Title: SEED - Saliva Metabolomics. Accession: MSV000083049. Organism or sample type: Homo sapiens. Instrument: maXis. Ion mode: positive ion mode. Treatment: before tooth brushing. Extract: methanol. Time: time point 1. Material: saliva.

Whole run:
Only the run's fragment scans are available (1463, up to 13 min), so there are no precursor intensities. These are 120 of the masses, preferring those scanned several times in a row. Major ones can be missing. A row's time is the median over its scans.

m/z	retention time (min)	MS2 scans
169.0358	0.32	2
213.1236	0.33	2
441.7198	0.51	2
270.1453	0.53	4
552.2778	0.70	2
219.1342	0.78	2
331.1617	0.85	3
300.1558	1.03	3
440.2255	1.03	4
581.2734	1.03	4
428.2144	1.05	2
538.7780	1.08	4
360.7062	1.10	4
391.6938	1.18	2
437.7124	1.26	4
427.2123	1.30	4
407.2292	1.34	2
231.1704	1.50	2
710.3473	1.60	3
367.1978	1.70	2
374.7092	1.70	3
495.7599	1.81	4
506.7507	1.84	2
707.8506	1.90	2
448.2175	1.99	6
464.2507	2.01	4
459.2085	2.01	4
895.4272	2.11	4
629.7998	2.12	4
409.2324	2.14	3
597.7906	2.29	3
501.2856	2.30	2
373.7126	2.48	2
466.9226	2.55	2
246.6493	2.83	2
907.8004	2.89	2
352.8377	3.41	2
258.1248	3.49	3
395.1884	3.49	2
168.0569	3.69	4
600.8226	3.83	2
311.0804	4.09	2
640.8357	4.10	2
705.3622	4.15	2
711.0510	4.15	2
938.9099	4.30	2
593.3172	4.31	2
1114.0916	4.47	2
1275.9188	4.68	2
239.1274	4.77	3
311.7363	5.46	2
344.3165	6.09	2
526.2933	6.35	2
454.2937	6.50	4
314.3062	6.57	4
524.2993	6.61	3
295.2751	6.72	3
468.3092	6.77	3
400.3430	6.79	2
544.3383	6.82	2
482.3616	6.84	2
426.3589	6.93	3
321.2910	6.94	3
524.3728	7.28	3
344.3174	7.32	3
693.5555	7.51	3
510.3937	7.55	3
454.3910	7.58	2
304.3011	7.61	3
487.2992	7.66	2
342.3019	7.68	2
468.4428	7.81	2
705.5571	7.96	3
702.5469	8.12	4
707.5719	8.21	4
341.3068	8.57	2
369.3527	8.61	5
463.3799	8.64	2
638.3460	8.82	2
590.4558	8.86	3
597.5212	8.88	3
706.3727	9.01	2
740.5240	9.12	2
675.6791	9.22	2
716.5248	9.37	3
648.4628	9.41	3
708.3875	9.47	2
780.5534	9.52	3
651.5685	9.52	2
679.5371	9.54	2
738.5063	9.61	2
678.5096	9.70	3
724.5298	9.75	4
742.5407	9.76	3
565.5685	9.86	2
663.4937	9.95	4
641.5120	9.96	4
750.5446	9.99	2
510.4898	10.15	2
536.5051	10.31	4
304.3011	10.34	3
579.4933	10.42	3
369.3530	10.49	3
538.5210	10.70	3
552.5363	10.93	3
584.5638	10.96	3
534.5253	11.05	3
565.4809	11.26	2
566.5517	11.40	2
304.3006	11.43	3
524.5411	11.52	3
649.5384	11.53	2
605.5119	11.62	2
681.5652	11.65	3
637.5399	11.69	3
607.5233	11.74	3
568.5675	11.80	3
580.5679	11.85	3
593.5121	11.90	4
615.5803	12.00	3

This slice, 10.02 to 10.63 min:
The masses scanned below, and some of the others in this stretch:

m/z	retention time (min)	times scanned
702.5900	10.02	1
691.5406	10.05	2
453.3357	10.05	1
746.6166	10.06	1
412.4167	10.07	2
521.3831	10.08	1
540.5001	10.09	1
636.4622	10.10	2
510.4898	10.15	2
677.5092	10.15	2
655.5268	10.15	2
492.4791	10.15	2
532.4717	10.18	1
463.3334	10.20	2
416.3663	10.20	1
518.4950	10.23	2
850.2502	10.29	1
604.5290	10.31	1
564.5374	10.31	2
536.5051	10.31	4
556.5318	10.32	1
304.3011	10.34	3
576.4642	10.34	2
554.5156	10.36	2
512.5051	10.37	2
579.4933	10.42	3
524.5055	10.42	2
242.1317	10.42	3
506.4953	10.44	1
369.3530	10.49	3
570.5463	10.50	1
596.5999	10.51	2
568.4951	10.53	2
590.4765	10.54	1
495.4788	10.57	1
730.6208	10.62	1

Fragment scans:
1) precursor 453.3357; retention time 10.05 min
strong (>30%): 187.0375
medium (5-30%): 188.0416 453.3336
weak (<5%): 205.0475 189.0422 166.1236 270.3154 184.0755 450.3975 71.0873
Ion formula probably C28H46NaO3+. Confidence 0.58.
Possible structures for C28H46O3 [M+Na]+ (probability): 0.11 Cc1c(O)cc2c(c1C=O)OC(C)(CCCC(C)CCCC(C)CCCC(C)C)CC2; 0.10 Cc1cc(O)c(C=O)c2c1OC(C)(CCCC(C)CCCC(C)CCCC(C)C)CC2; 0.06 CC(=O)c1c(O)ccc2c1OC(C)(CCCC(C)CCCC(C)CCCC(C)C)CC2; 0.04 CC(=O)c1cc2c(cc1O)OC(C)(CCCC(C)CCCC(C)CCCC(C)C)CC2; 0.69 none of these
Peaks: m/z 187.0375 C9H8NaO3+; m/z 453.3336 C28H46NaO3+ (precursor)

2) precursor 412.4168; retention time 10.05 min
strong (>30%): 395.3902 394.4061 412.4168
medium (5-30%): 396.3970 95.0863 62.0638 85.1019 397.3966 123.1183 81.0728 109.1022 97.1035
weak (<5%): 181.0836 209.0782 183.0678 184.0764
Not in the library, but it fragments like Arachidoyl Ethanolamide (CCCCCCCCCCCCCCCCCCCC(=O)NCCO) offset by +56.0626 = +C4H8. That gives C26H53NO2 ([M+H]+). Reads as C4H8 more (longer chain). The link is tentative.
Peaks: m/z 85.1019 C6H13+; m/z 95.0863 C7H11+; m/z 109.1022 C8H13+; m/z 394.4061 C26H52NO+ loss of H2O; m/z 395.3902 C26H51O2+ loss of NH3; m/z 412.4168 C26H54NO2+ (precursor)

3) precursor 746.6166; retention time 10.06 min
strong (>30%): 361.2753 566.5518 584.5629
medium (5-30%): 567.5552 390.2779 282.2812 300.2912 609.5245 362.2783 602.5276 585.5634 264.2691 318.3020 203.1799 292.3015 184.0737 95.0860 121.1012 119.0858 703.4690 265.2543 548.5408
C42H84NO9+; most likely C42H83NO9 as [M+H]+. No structure assigned. Confidence 0.93.
Peaks: m/z 95.0860 C7H11+; m/z 119.0858 C9H11+; m/z 121.1012 C9H13+; m/z 203.1799 C15H23+; m/z 264.2691 C18H34N+; m/z 265.2543 C18H33O+; m/z 282.2812 C18H36NO+; m/z 292.3015 C20H38N+; m/z 300.2912 C18H38NO2+; m/z 318.3020 C18H40NO3+; m/z 361.2753 C23H37O3+; m/z 390.2779 C24H38O4+•; m/z 548.5408 C36H70NO2+; m/z 566.5518 C36H72NO3+; m/z 584.5629 C36H74NO4+; m/z 602.5276 C39H70O4+•

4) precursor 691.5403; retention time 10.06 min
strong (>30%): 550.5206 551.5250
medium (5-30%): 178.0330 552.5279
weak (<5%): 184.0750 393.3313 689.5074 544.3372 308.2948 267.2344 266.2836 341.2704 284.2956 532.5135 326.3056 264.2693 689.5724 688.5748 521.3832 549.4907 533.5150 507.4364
Ion formula probably C37H76N2O7P+. Confidence 0.59.
Peaks: m/z 550.5206 C35H68NO3+

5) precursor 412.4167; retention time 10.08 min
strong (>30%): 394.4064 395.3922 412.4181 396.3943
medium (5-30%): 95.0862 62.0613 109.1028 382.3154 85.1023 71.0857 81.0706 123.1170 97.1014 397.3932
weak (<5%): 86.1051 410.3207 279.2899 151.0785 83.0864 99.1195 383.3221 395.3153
Mass differences fit H2O to 394.4064. Small ions: 123.1170 C9H15+, 97.1014 C7H13+, 95.0862 C7H11+, 81.0706 C6H9+, 71.0857 C5H11+. No formula scored well. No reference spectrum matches.

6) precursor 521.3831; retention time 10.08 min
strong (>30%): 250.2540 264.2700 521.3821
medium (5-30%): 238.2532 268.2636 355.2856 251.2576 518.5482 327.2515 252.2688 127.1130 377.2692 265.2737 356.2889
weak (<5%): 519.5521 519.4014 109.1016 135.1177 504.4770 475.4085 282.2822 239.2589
Ion formula C29H54NaO6+; adduct and structure open. A better scan would help confirm this. Much of the strong signal is not assigned to this ion.

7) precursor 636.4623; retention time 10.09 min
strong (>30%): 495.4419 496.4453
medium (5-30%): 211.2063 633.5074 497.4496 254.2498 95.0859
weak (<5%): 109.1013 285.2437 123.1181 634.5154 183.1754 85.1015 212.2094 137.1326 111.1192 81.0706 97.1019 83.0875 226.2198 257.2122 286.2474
Level 3: PE 28:0 | C33H66NO8P | [M+H]+.
Peaks: m/z 95.0859 C7H11+; m/z 109.1013 C8H13+; m/z 211.2063 C14H27O+; m/z 254.2498 C16H32NO+; m/z 285.2437 C17H33O3+; m/z 495.4419 C31H59O4+

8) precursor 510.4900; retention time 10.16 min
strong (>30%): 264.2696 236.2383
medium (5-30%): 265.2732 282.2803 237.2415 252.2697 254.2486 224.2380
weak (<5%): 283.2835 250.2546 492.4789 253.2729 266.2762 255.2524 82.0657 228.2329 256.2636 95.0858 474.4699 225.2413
Fragments are those of a ceramide. Mass fits Cer 32:1;O2, C32H63NO3, as [M+H]+. Only the total of carbons and double bonds is known.
Peaks: m/z 224.2380 C15H30N+; m/z 236.2383 C16H30N+; m/z 252.2697 C17H34N+; m/z 254.2486 C16H32NO+; m/z 264.2696 C18H34N+; m/z 282.2803 C18H36NO+

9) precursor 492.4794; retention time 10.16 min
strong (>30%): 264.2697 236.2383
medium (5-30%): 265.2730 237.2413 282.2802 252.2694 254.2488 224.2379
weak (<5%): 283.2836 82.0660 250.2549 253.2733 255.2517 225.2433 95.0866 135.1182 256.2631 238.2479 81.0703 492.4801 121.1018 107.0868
Appears at about the same time as scan 8, and together they fit one molecule, C32H63NO3, as [M+H]+ there and [M+H-H2O]+ here. Cer 32:1;O2, C32H63NO3, [M+H-H2O]+; ceramide by its class-specific fragments.
Peaks: m/z 224.2379 C15H30N+; m/z 236.2383 C16H30N+; m/z 252.2694 C17H34N+; m/z 254.2488 C16H32NO+; m/z 264.2697 C18H34N+; m/z 282.2802 C18H36NO+; m/z 492.4801 C32H62NO2+ (precursor)

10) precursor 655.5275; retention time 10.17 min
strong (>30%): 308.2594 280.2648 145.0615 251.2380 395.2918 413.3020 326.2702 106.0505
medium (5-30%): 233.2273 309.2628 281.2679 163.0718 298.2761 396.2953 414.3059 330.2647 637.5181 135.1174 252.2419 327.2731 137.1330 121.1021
C37H71N2O7+; most likely C37H70N2O7 as [M+H]+. No structure assigned. Confidence 1.00. Class: Carboxylic acids and derivatives.
Possible structures for C37H70N2O7 [M+H]+ (probability): 0.49 CC(C)CCCCCCCCCCCC(=O)OC(CCCCCCCCCCCC(C)C)CC(=O)NCC(=O)NC(CO)C(=O)O; 0.05 NAGlySer 15:0/17:0, CCCCCCCCCCCCCCC(=O)OC(CCCCCCCC)CCCCCCCC(=O)NCC(=O)NC(CO)C(=O)O; 0.46 none of these
Peaks: m/z 106.0505 C3H8NO3+; m/z 121.1021 C9H13+; m/z 135.1174 C10H15+; m/z 137.1330 C10H17+; m/z 145.0615 C5H9N2O3+; m/z 163.0718 C5H11N2O4+; m/z 233.2273 C17H29+; m/z 251.2380 C17H31O+; m/z 280.2648 C18H34NO+; m/z 298.2761 C18H36NO2+; m/z 308.2594 C19H34NO2+; m/z 326.2702 C19H36NO3+; m/z 330.2647 C18H36NO4+; m/z 395.2918 C22H39N2O4+; m/z 413.3020 C22H41N2O5+; m/z 637.5181 C37H69N2O6+ loss of H2O

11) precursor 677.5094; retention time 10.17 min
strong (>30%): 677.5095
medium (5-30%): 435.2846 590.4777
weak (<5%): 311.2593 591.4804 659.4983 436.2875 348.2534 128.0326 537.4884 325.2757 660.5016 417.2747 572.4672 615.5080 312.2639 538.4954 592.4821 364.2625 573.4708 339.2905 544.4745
Appears at about the same time as scan 10, and the two masses fit one molecule, C37H70N2O7, as [M+H]+ there and [M+Na]+ here. So this ion is probably C37H70N2NaO7+.
Possible structures for C37H70N2O7 [M+Na]+ (probability): 0.48 CC(C)CCCCCCCCCCCC(=O)OC(CCCCCCCCCCCC(C)C)CC(=O)NCC(=O)NC(CO)C(=O)O; 0.07 NAGlySer 15:0/17:0, CCCCCCCCCCCCCCC(=O)OC(CCCCCCCC)CCCCCCCC(=O)NCC(=O)NC(CO)C(=O)O; 0.05 CCCC(C)CCCCCCCCCC(CC(=O)NCC(=O)NC(CO)C(=O)O)OC(=O)CCCCCCCCCCCC(C)C; 0.40 none of these
Peaks: m/z 128.0326 C3H7NNaO3+; m/z 311.2593 C19H35O3+; m/z 325.2757 C20H37O3+; m/z 339.2905 C21H39O3+; m/z 417.2747 C22H38N2NaO4+; m/z 435.2846 C22H40N2NaO5+; m/z 538.4954 C35H65NNaO+; m/z 544.4745 C35H62NO3+; m/z 615.5080 C36H68N2NaO4+ loss of CH2O3; m/z 659.4983 C37H68N2NaO6+ loss of H2O; m/z 677.5095 C37H70N2NaO7+ (precursor)

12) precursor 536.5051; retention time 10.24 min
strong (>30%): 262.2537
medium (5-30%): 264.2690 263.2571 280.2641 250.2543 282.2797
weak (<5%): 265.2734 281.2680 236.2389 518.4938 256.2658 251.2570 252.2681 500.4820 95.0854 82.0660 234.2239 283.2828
C34H66NO3+; most likely C34H65NO3 as [M+H]+. No structure assigned. Confidence 0.95. Class: Sphingolipids.
Peaks: m/z 250.2543 C17H32N+; m/z 262.2537 C18H32N+; m/z 264.2690 C18H34N+; m/z 280.2641 C18H34NO+; m/z 282.2797 C18H36NO+

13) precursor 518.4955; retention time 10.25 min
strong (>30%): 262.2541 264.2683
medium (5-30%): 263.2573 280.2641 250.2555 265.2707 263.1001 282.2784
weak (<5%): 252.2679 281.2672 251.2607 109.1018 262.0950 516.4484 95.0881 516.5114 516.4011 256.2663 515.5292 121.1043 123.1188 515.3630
Comes out with scan 12, and together they fit one molecule, C34H65NO3, as [M+H]+ there and [M+H-H2O]+ here. Cer 34:2;O2, C34H65NO3, [M+H-H2O]+; ceramide by its class-specific fragments.
Peaks: m/z 262.2541 C18H32N+; m/z 264.2683 C18H34N+; m/z 280.2641 C18H34NO+

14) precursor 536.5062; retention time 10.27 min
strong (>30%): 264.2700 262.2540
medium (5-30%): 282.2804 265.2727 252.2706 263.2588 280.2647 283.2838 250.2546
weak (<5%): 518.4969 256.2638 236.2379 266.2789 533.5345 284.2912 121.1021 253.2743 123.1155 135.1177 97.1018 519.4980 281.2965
Appears at about the same time as scan 13, and together they fit one molecule, C34H65NO3, as [M+H-H2O]+ there and [M+H]+ here. Cer 34:2;O2, C34H65NO3, [M+H]+; ceramide by its class-specific fragments. Sum composition; the individual chains are not resolved.
Peaks: m/z 250.2546 C17H32N+; m/z 262.2540 C18H32N+; m/z 264.2700 C18H34N+; m/z 280.2647 C18H34NO+; m/z 282.2804 C18H36NO+; m/z 518.4969 C34H64NO2+ loss of H2O

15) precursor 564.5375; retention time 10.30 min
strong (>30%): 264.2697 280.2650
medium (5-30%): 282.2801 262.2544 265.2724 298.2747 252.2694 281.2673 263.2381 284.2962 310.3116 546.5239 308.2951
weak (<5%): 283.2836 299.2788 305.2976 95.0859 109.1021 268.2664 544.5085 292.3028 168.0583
Fragments are those of a ceramide. Mass fits Cer 18:1;O2/18:1, C36H69NO3, as [M+H]+.
Peaks: m/z 252.2694 C17H34N+; m/z 262.2544 C18H32N+; m/z 263.2381 C18H31O+; m/z 264.2697 C18H34N+; m/z 280.2650 C18H34NO+; m/z 282.2801 C18H36NO+; m/z 284.2962 C18H38NO+; m/z 298.2747 C18H36NO2+; m/z 308.2951 C20H38NO+; m/z 310.3116 C20H40NO+; m/z 546.5239 C36H68NO2+ loss of H2O

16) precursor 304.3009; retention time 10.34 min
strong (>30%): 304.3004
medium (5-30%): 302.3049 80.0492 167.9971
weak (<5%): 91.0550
Ion formula C21H38N+; adduct and structure open.

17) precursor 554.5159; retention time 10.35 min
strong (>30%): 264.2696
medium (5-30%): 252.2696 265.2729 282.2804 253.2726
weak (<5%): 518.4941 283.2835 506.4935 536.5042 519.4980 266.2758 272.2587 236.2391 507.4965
C34H68NO4+; most likely C34H67NO4 as [M+H]+. No structure assigned. Confidence 1.00. Class: Sphingolipids.
Peaks: m/z 252.2696 C17H34N+; m/z 264.2696 C18H34N+; m/z 282.2804 C18H36NO+; m/z 518.4941 C34H64NO2+ loss of 2 H2O

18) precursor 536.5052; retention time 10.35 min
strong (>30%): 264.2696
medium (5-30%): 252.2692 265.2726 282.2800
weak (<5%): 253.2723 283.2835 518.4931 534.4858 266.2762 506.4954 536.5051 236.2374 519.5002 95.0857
Appears at about the same time as scan 13, and the two masses fit one molecule, C34H65NO3, as [M+H-H2O]+ there and [M+H]+ here. Level 3: Cer 18:1;O2/16:1 | C34H65NO3 | [M+H]+.
Peaks: m/z 252.2692 C17H34N+; m/z 264.2696 C18H34N+; m/z 282.2800 C18H36NO+; m/z 536.5051 C34H66NO3+ (precursor)

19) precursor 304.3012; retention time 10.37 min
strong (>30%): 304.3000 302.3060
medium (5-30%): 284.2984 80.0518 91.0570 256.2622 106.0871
Ion formula C21H38N+; adduct and structure open. A better scan would help confirm this.

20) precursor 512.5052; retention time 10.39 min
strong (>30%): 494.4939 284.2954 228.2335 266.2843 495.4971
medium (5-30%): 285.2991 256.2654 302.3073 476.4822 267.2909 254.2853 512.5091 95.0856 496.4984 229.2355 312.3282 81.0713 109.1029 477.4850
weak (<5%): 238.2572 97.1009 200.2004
[M+H]+ of C32H65NO3. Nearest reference: Cer 32:0;O2; the fit is partial. (ceramide).
Peaks: m/z 95.0856 C7H11+; m/z 97.1009 C7H13+; m/z 228.2335 C14H30NO+; m/z 254.2853 C17H36N+; m/z 256.2654 C16H34NO+; m/z 266.2843 C18H36N+; m/z 284.2954 C18H38NO+; m/z 302.3073 C18H40NO2+; m/z 476.4822 C32H62NO+ loss of 2 H2O; m/z 494.4939 C32H64NO2+ loss of H2O

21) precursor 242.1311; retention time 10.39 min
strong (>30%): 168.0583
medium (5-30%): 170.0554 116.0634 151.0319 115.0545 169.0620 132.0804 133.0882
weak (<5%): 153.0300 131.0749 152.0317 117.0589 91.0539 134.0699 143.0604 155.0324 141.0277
[M+H]+ of C13H20ClNO: threo-Dihydrobupropion, CC(NC(C)(C)C)C(O)c1cccc(Cl)c1, or an isomer much like it. Confidence 0.91. Class: Benzene and substituted derivatives.
Possible structures for C13H20ClNO [M+H]+ (probability): 0.46 threo-Dihydrobupropion, CC(NC(C)(C)C)C(O)c1cccc(Cl)c1; 0.54 none of these
Peaks: m/z 115.0545 C9H7+; m/z 132.0804 C9H10N+; m/z 168.0583 C9H11ClN+ loss of C4H10O

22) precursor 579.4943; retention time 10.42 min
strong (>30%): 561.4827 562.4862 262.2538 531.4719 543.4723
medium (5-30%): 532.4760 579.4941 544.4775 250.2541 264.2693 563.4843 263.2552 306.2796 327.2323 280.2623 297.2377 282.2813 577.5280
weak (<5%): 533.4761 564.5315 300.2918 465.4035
Mass differences fit H2O to 561.4827, 2 H2O to 543.4723. No formula scored well. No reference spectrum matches.

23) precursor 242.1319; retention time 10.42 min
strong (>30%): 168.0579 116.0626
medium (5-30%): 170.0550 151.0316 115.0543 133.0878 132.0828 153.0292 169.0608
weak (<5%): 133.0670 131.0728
Likely threo-Dihydrobupropion, CC(NC(C)(C)C)C(O)c1cccc(Cl)c1 or a close isomer (C13H20ClNO, [M+H]+). Confidence 0.89. Class: Benzene and substituted derivatives.
Possible structures for C13H20ClNO [M+H]+ (probability): 0.45 threo-Dihydrobupropion, CC(NC(C)(C)C)C(O)c1cccc(Cl)c1; 0.55 none of these
Peaks: m/z 115.0543 C9H7+; m/z 116.0626 C9H8+•; m/z 168.0579 C9H11ClN+ loss of C4H10O

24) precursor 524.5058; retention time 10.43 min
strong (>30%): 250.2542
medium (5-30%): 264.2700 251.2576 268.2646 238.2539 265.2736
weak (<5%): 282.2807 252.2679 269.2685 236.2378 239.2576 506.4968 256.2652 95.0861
C33H66NO3+; most likely C33H65NO3 as [M+H]+. No structure assigned. Confidence 1.00. Class: Sphingolipids.
Peaks: m/z 238.2539 C16H32N+; m/z 250.2542 C17H32N+; m/z 264.2700 C18H34N+; m/z 268.2646 C17H34NO+; m/z 282.2807 C18H36NO+

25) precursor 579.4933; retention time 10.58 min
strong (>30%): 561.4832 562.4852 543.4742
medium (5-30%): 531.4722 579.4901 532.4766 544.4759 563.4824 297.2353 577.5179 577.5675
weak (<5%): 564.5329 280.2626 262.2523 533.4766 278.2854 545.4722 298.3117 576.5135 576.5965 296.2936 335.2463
Mass differences fit H2O to 561.4832, 2 H2O to 543.4742. No formula scored well. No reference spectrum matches.

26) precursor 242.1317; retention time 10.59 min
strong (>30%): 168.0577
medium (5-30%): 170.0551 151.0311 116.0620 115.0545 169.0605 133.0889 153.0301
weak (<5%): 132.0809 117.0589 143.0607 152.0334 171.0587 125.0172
[M+H]+ of C13H20ClNO: threo-Dihydrobupropion, CC(NC(C)(C)C)C(O)c1cccc(Cl)c1, or an isomer much like it. Confidence 0.91. Class: Benzene and substituted derivatives.
Possible structures for C13H20ClNO [M+H]+ (probability): 0.46 threo-Dihydrobupropion, CC(NC(C)(C)C)C(O)c1cccc(Cl)c1; 0.54 none of these
Peaks: m/z 115.0545 C9H7+; m/z 116.0620 C9H8+•; m/z 168.0577 C9H11ClN+ loss of C4H10O

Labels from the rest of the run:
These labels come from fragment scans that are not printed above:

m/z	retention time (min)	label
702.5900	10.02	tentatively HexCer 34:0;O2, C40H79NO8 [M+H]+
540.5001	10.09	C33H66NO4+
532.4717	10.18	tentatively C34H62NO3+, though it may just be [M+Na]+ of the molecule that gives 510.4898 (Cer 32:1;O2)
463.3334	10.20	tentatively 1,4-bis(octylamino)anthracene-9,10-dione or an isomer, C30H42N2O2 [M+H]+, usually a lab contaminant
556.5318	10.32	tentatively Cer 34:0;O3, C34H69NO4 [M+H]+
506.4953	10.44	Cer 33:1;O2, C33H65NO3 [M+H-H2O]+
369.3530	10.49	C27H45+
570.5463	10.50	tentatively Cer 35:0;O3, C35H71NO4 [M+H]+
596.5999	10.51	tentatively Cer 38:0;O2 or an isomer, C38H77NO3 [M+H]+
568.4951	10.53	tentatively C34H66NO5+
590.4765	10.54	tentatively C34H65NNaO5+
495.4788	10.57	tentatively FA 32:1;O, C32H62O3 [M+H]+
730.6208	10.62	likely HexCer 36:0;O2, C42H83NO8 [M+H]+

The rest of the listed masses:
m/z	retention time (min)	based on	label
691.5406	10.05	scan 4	tentatively C37H76N2O7P+
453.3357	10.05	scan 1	tentatively C28H46NaO3+
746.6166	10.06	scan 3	probably C42H83NO9 [M+H]+
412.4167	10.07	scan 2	probably C26H53NO2 [M+H]+
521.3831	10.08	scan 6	probably C29H54NaO6+ (the spectrum may be mixed)
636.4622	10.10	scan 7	PE 28:0, C33H66NO8P [M+H]+
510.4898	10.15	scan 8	Cer 32:1;O2, C32H63NO3 [M+H]+
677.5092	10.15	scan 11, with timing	probably [M+Na]+ of the molecule that gives 655.5268 (C37H70N2O7)
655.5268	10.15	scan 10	probably C37H70N2O7 [M+H]+
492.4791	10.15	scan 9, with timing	probably [M+H-H2O]+ of the molecule that gives 510.4898 (Cer 32:1;O2)
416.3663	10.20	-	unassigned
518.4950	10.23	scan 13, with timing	probably [M+H-H2O]+ of the molecule that gives 536.5051 (Cer 34:2;O2)
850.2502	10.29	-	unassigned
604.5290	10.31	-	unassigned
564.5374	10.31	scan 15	Cer 18:1;O2/18:1, C36H69NO3 [M+H]+
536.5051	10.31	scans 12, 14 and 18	Cer 34:2;O2, C34H65NO3 [M+H]+
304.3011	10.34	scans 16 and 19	probably C21H38N+
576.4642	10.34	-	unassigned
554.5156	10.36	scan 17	probably C34H67NO4 [M+H]+
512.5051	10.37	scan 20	tentatively Cer 32:0;O2 or an isomer, C32H65NO3 [M+H]+
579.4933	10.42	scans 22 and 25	unassigned
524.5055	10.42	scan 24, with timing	probably [M+H]+ of the molecule that gives 506.4953 (Cer 33:1;O2)
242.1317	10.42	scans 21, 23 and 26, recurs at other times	threo-Dihydrobupropion or an isomer, C13H20ClNO [M+H]+ (perhaps background, or a peak's tail)

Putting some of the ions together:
- At 10.15 min, 2 masses probably come from one molecule, Cer 32:1;O2 (C32H63NO3): 510.4898 [M+H]+ and 492.4791 [M+H-H2O]+.
- At 10.15 min, 2 masses probably come from one molecule, C37H70N2O7: 655.5268 [M+H]+ and 677.5092 [M+Na]+.
- At 10.31 min, 2 masses probably come from one molecule, Cer 34:2;O2 (C34H65NO3): 536.5051 [M+H]+ and 518.4950 [M+H-H2O]+.
- At 10.44 min, 2 masses probably come from one molecule, Cer 33:1;O2 (C33H65NO3): 506.4953 [M+H-H2O]+ and 524.5055 [M+H]+.